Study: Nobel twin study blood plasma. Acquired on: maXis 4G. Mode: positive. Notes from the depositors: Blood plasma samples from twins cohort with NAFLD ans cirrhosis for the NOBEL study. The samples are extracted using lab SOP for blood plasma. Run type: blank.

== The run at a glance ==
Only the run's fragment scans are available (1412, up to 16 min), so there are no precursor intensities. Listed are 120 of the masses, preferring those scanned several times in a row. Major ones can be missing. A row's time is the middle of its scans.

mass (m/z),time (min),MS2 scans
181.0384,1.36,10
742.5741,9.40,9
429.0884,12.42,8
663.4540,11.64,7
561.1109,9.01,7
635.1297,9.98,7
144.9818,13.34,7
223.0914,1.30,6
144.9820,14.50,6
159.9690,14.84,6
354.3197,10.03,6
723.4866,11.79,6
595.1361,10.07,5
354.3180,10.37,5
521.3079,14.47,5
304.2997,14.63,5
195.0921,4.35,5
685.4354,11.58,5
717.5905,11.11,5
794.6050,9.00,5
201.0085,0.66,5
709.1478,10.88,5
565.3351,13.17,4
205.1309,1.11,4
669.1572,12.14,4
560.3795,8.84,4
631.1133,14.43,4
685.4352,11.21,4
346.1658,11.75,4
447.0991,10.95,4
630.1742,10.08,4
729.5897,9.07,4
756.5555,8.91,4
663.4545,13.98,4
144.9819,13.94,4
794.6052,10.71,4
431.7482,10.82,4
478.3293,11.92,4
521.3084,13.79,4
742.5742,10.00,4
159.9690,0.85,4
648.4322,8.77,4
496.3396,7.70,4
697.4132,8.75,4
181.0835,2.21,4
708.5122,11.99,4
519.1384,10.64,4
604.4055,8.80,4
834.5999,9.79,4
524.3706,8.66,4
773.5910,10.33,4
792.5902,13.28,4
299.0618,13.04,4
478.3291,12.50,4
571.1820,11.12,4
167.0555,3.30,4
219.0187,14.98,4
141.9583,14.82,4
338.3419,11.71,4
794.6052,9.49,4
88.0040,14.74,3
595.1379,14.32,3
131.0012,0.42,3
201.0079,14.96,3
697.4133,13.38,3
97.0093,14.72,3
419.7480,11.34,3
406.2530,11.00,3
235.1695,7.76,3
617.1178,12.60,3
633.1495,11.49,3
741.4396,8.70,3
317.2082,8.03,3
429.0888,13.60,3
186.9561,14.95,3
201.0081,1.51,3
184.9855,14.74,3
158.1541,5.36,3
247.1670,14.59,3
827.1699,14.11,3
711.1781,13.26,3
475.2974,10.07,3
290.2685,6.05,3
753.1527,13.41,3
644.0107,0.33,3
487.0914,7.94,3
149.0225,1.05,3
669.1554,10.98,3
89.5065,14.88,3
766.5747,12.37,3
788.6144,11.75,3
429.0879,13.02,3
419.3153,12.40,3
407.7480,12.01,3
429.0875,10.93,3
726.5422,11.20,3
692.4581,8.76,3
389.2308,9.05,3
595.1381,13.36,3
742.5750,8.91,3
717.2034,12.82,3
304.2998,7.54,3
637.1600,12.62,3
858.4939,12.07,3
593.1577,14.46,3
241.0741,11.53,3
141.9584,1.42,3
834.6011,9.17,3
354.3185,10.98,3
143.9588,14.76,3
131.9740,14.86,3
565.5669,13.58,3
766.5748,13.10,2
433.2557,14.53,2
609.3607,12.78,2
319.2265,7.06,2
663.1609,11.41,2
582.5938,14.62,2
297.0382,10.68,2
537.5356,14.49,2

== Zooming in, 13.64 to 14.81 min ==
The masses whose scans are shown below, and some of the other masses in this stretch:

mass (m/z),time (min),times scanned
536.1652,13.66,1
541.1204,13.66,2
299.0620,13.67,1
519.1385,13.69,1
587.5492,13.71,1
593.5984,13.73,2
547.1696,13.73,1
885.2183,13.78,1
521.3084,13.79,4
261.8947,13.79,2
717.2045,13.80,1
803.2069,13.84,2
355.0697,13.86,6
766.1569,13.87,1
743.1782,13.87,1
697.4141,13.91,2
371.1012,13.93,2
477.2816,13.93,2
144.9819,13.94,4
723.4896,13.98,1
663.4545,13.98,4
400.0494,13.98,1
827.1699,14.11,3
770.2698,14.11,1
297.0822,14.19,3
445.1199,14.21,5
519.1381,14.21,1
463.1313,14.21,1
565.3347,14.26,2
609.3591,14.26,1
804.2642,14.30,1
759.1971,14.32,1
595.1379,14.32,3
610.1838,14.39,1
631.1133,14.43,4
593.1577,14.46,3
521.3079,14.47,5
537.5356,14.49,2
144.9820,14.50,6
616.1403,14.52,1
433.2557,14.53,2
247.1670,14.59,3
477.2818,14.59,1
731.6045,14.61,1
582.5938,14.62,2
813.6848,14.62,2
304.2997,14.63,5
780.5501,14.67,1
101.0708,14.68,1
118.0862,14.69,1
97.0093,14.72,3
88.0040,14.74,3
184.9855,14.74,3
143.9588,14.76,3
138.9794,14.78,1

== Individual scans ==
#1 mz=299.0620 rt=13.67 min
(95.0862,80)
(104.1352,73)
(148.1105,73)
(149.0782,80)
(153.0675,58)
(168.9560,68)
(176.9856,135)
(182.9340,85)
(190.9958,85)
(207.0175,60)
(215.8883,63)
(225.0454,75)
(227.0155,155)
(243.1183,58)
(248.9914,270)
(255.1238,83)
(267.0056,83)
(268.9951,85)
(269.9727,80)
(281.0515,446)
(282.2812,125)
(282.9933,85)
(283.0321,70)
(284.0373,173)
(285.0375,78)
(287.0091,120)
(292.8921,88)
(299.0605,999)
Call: Ion formula probably C20H12OP+. Possibly formed in the source.

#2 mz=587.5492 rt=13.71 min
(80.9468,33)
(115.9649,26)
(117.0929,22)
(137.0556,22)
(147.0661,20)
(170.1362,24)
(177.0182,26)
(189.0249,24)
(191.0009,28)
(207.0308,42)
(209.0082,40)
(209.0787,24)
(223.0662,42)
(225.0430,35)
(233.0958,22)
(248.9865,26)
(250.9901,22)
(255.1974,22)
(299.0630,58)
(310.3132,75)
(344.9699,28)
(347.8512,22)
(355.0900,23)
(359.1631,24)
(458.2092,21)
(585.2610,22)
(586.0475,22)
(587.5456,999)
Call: Composition C36H72N2NaO2+; not identified further. This ion alone may not settle the call.

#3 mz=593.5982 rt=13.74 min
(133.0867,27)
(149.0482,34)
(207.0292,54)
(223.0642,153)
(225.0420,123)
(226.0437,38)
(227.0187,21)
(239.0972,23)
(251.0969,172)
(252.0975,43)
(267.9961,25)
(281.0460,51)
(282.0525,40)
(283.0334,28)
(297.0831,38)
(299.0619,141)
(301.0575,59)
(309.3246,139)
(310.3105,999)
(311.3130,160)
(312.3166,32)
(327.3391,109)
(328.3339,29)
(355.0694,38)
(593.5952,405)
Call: [M+H]+ of C38H76N2O2; a weak lead is CCCCCCCCCCCCCCCCCC(=O)NCCNC(=O)CCCCCCCCCCCCCCCCC or something close to it. Estimated probability 0.51.
Peaks:
  m/z 309.3246 C20H41N2+
  m/z 310.3105 C20H40NO+
  m/z 593.5952 C38H77N2O2+ (precursor)
Ranked candidates for C38H76N2O2 [M+H]+:
  CCCCCCCCCCCCCCCCCC(=O)NCCNC(=O)CCCCCCCCCCCCCCCCC, p=25%
  other, p=75%

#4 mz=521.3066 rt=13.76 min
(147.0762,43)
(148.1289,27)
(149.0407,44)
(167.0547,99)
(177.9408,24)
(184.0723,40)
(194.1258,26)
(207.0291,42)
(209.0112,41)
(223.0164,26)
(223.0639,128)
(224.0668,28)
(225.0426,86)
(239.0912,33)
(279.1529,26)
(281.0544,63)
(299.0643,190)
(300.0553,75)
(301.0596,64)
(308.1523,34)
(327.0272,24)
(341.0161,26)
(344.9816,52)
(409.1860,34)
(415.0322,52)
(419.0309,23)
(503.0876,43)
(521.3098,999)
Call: Unassigned.

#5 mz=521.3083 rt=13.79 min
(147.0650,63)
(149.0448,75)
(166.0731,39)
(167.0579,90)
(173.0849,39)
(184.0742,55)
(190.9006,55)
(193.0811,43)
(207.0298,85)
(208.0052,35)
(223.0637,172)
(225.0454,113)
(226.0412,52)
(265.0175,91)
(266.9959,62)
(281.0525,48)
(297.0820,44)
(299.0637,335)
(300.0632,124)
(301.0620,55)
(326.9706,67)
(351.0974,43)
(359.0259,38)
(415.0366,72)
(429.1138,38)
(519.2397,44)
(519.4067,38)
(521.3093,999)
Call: Unknown.

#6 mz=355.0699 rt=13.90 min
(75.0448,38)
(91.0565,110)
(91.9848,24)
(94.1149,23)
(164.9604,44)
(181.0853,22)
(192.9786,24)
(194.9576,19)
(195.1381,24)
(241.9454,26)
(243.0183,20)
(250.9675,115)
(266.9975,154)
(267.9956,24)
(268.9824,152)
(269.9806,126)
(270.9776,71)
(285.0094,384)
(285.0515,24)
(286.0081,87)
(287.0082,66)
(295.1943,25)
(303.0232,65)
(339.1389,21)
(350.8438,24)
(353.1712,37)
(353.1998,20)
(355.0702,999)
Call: Likely siloxane background ion. Estimated probability 0.95.

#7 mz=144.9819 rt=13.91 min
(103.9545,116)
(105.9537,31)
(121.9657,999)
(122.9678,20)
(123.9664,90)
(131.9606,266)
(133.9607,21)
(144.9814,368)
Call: Likely inorganic or metal-containing ion. Estimated probability 0.80.

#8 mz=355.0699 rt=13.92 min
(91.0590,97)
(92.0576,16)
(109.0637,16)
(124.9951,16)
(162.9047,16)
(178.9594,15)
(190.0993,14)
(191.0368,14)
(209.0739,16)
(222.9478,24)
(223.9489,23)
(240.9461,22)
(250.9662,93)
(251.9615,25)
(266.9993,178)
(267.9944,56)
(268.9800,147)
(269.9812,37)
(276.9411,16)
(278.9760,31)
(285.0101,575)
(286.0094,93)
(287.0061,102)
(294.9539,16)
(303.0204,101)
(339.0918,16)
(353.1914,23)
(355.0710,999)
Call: Likely siloxane background ion. Estimated probability 0.95.

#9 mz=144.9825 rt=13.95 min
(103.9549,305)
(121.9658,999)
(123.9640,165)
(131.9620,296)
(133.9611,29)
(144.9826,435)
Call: Likely inorganic or metal-containing ion. Estimated probability 0.80.

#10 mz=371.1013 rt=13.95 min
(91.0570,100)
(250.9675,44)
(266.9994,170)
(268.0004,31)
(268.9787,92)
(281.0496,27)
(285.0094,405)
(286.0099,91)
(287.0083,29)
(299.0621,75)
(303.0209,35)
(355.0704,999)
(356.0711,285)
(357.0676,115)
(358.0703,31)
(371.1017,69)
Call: Likely siloxane background ion. Estimated probability 0.95.

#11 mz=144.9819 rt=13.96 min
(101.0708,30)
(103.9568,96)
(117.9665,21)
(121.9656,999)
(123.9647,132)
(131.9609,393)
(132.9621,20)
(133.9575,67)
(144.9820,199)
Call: Likely inorganic or metal-containing ion. Estimated probability 0.80.

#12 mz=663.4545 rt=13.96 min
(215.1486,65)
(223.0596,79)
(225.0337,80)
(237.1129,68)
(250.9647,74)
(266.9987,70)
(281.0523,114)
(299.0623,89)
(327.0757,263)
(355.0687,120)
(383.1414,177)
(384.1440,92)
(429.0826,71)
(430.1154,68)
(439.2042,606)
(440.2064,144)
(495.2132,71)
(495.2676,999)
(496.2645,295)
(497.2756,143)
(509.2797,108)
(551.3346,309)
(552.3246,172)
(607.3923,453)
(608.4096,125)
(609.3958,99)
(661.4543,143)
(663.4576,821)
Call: Mass differences fit C4H8 to 607.3923. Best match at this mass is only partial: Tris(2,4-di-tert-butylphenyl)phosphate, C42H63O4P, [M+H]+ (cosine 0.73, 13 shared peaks).

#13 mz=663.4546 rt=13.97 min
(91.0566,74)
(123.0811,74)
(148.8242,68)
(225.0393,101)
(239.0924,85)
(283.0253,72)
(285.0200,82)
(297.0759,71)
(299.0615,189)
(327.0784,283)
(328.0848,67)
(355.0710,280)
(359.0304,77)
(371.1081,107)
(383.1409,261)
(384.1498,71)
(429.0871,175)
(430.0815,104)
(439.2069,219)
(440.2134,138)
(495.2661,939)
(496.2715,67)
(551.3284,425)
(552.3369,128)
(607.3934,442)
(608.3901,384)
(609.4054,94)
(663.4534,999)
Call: [M+H]+ of C42H63O4P; a weak lead is Tris(2,4-di-tert-butylphenyl)phosphate, CC(C)(C)c1ccc(OP(=O)(Oc2ccc(C(C)(C)C)cc2C(C)(C)C)Oc2ccc(C(C)(C)C)cc2C(C)(C)C)c(C(C)(C)C)c1 or something close to it. Estimated probability 0.57. Likely class: Organic phosphoric acids and derivatives.
Peaks:
  m/z 123.0811 C8H11O+
  m/z 327.0784 C18H16O4P+
  m/z 383.1409 C22H24O4P+
  m/z 440.2134 C26H33O4P+•
  m/z 495.2661 C30H40O4P+
  m/z 551.3284 C34H48O4P+
  m/z 552.3369 C34H49O4P+•
  m/z 607.3934 C38H56O4P+
  m/z 609.4054 C38H58O4P+
  m/z 663.4534 C42H64O4P+ (precursor)
Ranked candidates for C42H63O4P [M+H]+:
  Tris(2,4-di-tert-butylphenyl)phosphate, CC(C)(C)c1ccc(OP(=O)(Oc2ccc(C(C)(C)C)cc2C(C)(C)C)Oc2ccc(C(C)(C)C)cc2C(C)(C)C)c(C(C)(C)C)c1, p=40%
  tris(2,6-ditert-butylphenyl) phosphate, CC(C)(C)c1cccc(C(C)(C)C)c1OP(=O)(Oc1c(C(C)(C)C)cccc1C(C)(C)C)Oc1c(C(C)(C)C)cccc1C(C)(C)C, p=6%
  tris(2,5-ditert-butylphenyl) phosphate, CC(C)(C)c1ccc(C(C)(C)C)c(OP(=O)(Oc2cc(C(C)(C)C)ccc2C(C)(C)C)Oc2cc(C(C)(C)C)ccc2C(C)(C)C)c1, p=3%
  other, p=51%

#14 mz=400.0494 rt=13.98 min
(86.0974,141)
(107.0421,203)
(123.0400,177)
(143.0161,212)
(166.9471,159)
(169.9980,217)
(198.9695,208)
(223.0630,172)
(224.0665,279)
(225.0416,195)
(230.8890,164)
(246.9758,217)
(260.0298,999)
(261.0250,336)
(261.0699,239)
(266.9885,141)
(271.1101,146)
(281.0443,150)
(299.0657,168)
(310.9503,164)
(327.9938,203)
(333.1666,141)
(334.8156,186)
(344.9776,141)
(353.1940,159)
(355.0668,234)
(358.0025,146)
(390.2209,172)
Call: Mass differences fit C3H6 to 358.0025.

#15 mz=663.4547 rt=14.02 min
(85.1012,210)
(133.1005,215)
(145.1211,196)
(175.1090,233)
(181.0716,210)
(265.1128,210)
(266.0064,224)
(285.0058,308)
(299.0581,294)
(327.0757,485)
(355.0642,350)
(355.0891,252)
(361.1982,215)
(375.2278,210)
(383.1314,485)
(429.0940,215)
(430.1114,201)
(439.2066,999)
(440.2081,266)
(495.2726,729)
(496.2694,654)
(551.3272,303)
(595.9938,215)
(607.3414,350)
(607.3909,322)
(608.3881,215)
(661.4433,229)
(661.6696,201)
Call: Composition C42H64O4P+; not identified further. A better scan would help confirm this.

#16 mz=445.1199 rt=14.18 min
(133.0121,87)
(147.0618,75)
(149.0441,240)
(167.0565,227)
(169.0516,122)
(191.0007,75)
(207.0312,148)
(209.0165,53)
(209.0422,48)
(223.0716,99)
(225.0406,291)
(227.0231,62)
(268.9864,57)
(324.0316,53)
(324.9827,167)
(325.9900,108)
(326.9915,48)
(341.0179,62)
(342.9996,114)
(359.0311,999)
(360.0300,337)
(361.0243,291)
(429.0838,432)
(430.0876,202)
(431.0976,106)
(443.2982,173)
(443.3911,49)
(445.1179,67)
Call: Likely siloxane background ion. Estimated probability 0.87.

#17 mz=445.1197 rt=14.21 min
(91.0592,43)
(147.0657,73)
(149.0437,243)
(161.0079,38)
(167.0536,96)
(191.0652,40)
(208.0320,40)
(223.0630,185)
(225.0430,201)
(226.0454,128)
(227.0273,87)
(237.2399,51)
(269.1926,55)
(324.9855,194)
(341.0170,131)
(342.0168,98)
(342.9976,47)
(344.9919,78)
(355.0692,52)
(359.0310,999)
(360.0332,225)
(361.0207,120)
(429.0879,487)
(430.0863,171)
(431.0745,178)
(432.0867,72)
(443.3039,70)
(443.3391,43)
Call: Likely siloxane background ion. Estimated probability 0.90.

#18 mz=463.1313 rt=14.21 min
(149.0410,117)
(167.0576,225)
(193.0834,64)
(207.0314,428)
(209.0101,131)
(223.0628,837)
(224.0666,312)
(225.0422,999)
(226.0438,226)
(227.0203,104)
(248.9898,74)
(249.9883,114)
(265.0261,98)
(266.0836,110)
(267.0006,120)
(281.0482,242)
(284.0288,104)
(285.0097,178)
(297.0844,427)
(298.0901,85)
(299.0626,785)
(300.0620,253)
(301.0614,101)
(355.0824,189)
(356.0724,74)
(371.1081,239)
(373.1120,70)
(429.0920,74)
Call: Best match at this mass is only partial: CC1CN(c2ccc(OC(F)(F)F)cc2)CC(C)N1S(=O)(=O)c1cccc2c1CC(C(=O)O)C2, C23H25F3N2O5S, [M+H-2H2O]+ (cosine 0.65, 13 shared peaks).

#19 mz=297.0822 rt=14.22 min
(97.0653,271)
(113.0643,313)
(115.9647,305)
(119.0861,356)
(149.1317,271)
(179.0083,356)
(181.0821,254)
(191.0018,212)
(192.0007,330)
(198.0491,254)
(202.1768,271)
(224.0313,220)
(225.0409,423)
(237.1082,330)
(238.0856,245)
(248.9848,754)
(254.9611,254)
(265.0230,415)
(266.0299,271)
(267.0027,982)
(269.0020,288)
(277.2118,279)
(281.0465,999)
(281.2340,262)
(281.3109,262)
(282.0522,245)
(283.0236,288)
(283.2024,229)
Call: Ion formula probably C12H13F3N2NaO2+. Much of the strong signal is not assigned to this ion.

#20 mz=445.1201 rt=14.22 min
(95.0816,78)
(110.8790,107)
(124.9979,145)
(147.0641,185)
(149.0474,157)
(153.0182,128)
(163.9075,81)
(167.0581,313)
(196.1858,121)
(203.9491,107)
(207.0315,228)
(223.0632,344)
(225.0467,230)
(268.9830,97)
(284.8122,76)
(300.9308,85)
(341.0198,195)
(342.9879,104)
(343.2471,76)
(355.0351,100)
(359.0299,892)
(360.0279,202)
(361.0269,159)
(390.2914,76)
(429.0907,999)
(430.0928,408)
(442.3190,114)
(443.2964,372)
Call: Likely siloxane background ion. Estimated probability 0.88.

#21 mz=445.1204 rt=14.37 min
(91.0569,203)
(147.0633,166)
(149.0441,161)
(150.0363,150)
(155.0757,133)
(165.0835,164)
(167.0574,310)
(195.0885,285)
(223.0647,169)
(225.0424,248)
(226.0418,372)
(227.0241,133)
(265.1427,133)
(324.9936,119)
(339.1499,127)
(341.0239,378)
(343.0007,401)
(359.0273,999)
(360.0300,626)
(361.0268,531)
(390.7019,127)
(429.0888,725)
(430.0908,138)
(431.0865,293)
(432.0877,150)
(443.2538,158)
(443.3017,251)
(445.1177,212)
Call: Likely siloxane background ion. Estimated probability 0.95.

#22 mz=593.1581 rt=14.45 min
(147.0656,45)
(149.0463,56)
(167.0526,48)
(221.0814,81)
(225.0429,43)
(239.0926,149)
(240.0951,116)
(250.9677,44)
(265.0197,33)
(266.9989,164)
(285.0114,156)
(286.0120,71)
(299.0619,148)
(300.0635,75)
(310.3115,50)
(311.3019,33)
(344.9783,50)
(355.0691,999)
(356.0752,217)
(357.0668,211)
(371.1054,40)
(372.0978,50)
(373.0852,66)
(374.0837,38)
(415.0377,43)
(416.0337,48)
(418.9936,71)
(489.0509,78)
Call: Likely siloxane background ion. Estimated probability 0.95.

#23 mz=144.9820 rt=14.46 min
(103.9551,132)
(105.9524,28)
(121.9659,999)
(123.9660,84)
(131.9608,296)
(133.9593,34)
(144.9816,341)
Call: Likely inorganic or metal-containing ion. Estimated probability 0.80.

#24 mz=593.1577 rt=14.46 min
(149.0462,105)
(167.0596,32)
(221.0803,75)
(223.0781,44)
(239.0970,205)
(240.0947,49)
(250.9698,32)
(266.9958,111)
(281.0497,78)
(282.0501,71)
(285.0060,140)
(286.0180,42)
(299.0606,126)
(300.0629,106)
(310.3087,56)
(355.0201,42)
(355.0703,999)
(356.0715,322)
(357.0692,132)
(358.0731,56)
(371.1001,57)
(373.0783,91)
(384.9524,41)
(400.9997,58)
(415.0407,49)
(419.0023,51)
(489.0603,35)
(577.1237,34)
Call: Likely siloxane background ion. Estimated probability 0.95.

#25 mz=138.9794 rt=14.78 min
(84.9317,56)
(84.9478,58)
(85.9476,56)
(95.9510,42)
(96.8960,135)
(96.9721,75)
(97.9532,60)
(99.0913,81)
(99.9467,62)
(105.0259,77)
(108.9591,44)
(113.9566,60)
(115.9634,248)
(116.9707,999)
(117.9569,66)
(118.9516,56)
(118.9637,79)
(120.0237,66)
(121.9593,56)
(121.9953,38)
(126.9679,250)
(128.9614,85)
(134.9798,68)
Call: Likely inorganic or metal-containing ion. Estimated probability 0.80.

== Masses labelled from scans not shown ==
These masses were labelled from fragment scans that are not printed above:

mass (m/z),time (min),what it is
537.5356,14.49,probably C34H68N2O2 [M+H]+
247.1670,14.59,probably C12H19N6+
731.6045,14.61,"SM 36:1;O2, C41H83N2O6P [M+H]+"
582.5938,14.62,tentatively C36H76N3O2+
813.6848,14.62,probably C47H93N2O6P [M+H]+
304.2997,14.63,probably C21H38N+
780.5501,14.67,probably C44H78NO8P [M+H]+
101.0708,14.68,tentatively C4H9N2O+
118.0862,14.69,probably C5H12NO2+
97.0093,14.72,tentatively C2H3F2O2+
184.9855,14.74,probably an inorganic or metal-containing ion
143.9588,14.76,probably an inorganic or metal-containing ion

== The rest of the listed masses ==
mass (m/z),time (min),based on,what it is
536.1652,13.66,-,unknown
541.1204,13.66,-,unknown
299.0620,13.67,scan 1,tentatively C20H12OP+
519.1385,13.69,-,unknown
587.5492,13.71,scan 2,probably C36H72N2NaO2+
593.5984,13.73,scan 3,"tentatively CCCCCCCCCCCCCCCCCC(=O)NCCNC(=O)CCCCCCCCCCCCCCCCC or an isomer, C38H76N2O2 [M+H]+, usually a lab contaminant"
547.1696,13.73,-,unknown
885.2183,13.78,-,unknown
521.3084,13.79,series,"likely a PEG-type polymer or detergent, one of a series with steps of C2H4O"
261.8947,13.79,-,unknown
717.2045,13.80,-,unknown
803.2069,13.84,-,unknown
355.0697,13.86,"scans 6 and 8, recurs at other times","probably a siloxane background ion (perhaps background, or a peak's tail)"
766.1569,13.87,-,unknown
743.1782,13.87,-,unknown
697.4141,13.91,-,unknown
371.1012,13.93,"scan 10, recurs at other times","probably a siloxane background ion (perhaps background, or a peak's tail)"
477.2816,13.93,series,"likely a PEG-type polymer or detergent, one of a series with steps of C2H4O"
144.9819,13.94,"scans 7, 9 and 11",probably an inorganic or metal-containing ion
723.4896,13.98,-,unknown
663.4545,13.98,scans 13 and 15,"tentatively Tris(2,4-di-tert-butylphenyl)phosphate or an isomer, C42H63O4P [M+H]+, usually a lab contaminant"
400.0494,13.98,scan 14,unknown
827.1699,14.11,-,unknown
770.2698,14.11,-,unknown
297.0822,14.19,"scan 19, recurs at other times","tentatively C12H13F3N2NaO2+ (the spectrum may be mixed) (perhaps background, or a peak's tail)"
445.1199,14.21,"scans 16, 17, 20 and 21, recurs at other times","probably a siloxane background ion (perhaps background, or a peak's tail)"
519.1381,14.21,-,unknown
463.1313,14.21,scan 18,unknown
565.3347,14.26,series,"likely a PEG-type polymer or detergent, one of a series with steps of C2H4O"
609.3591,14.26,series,"likely a PEG-type polymer or detergent, one of a series with steps of C2H4O"
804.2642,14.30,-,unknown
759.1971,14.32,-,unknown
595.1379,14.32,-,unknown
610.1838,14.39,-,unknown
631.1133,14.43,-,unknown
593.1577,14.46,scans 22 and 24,probably a siloxane background ion
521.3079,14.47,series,"likely a PEG-type polymer or detergent, one of a series with steps of C2H4O"
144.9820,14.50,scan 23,probably an inorganic or metal-containing ion
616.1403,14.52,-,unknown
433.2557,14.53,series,"likely a PEG-type polymer or detergent, one of a series with steps of C2H4O"
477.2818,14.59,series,"likely a PEG-type polymer or detergent, one of a series with steps of C2H4O"
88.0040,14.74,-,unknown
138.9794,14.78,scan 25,probably an inorganic or metal-containing ion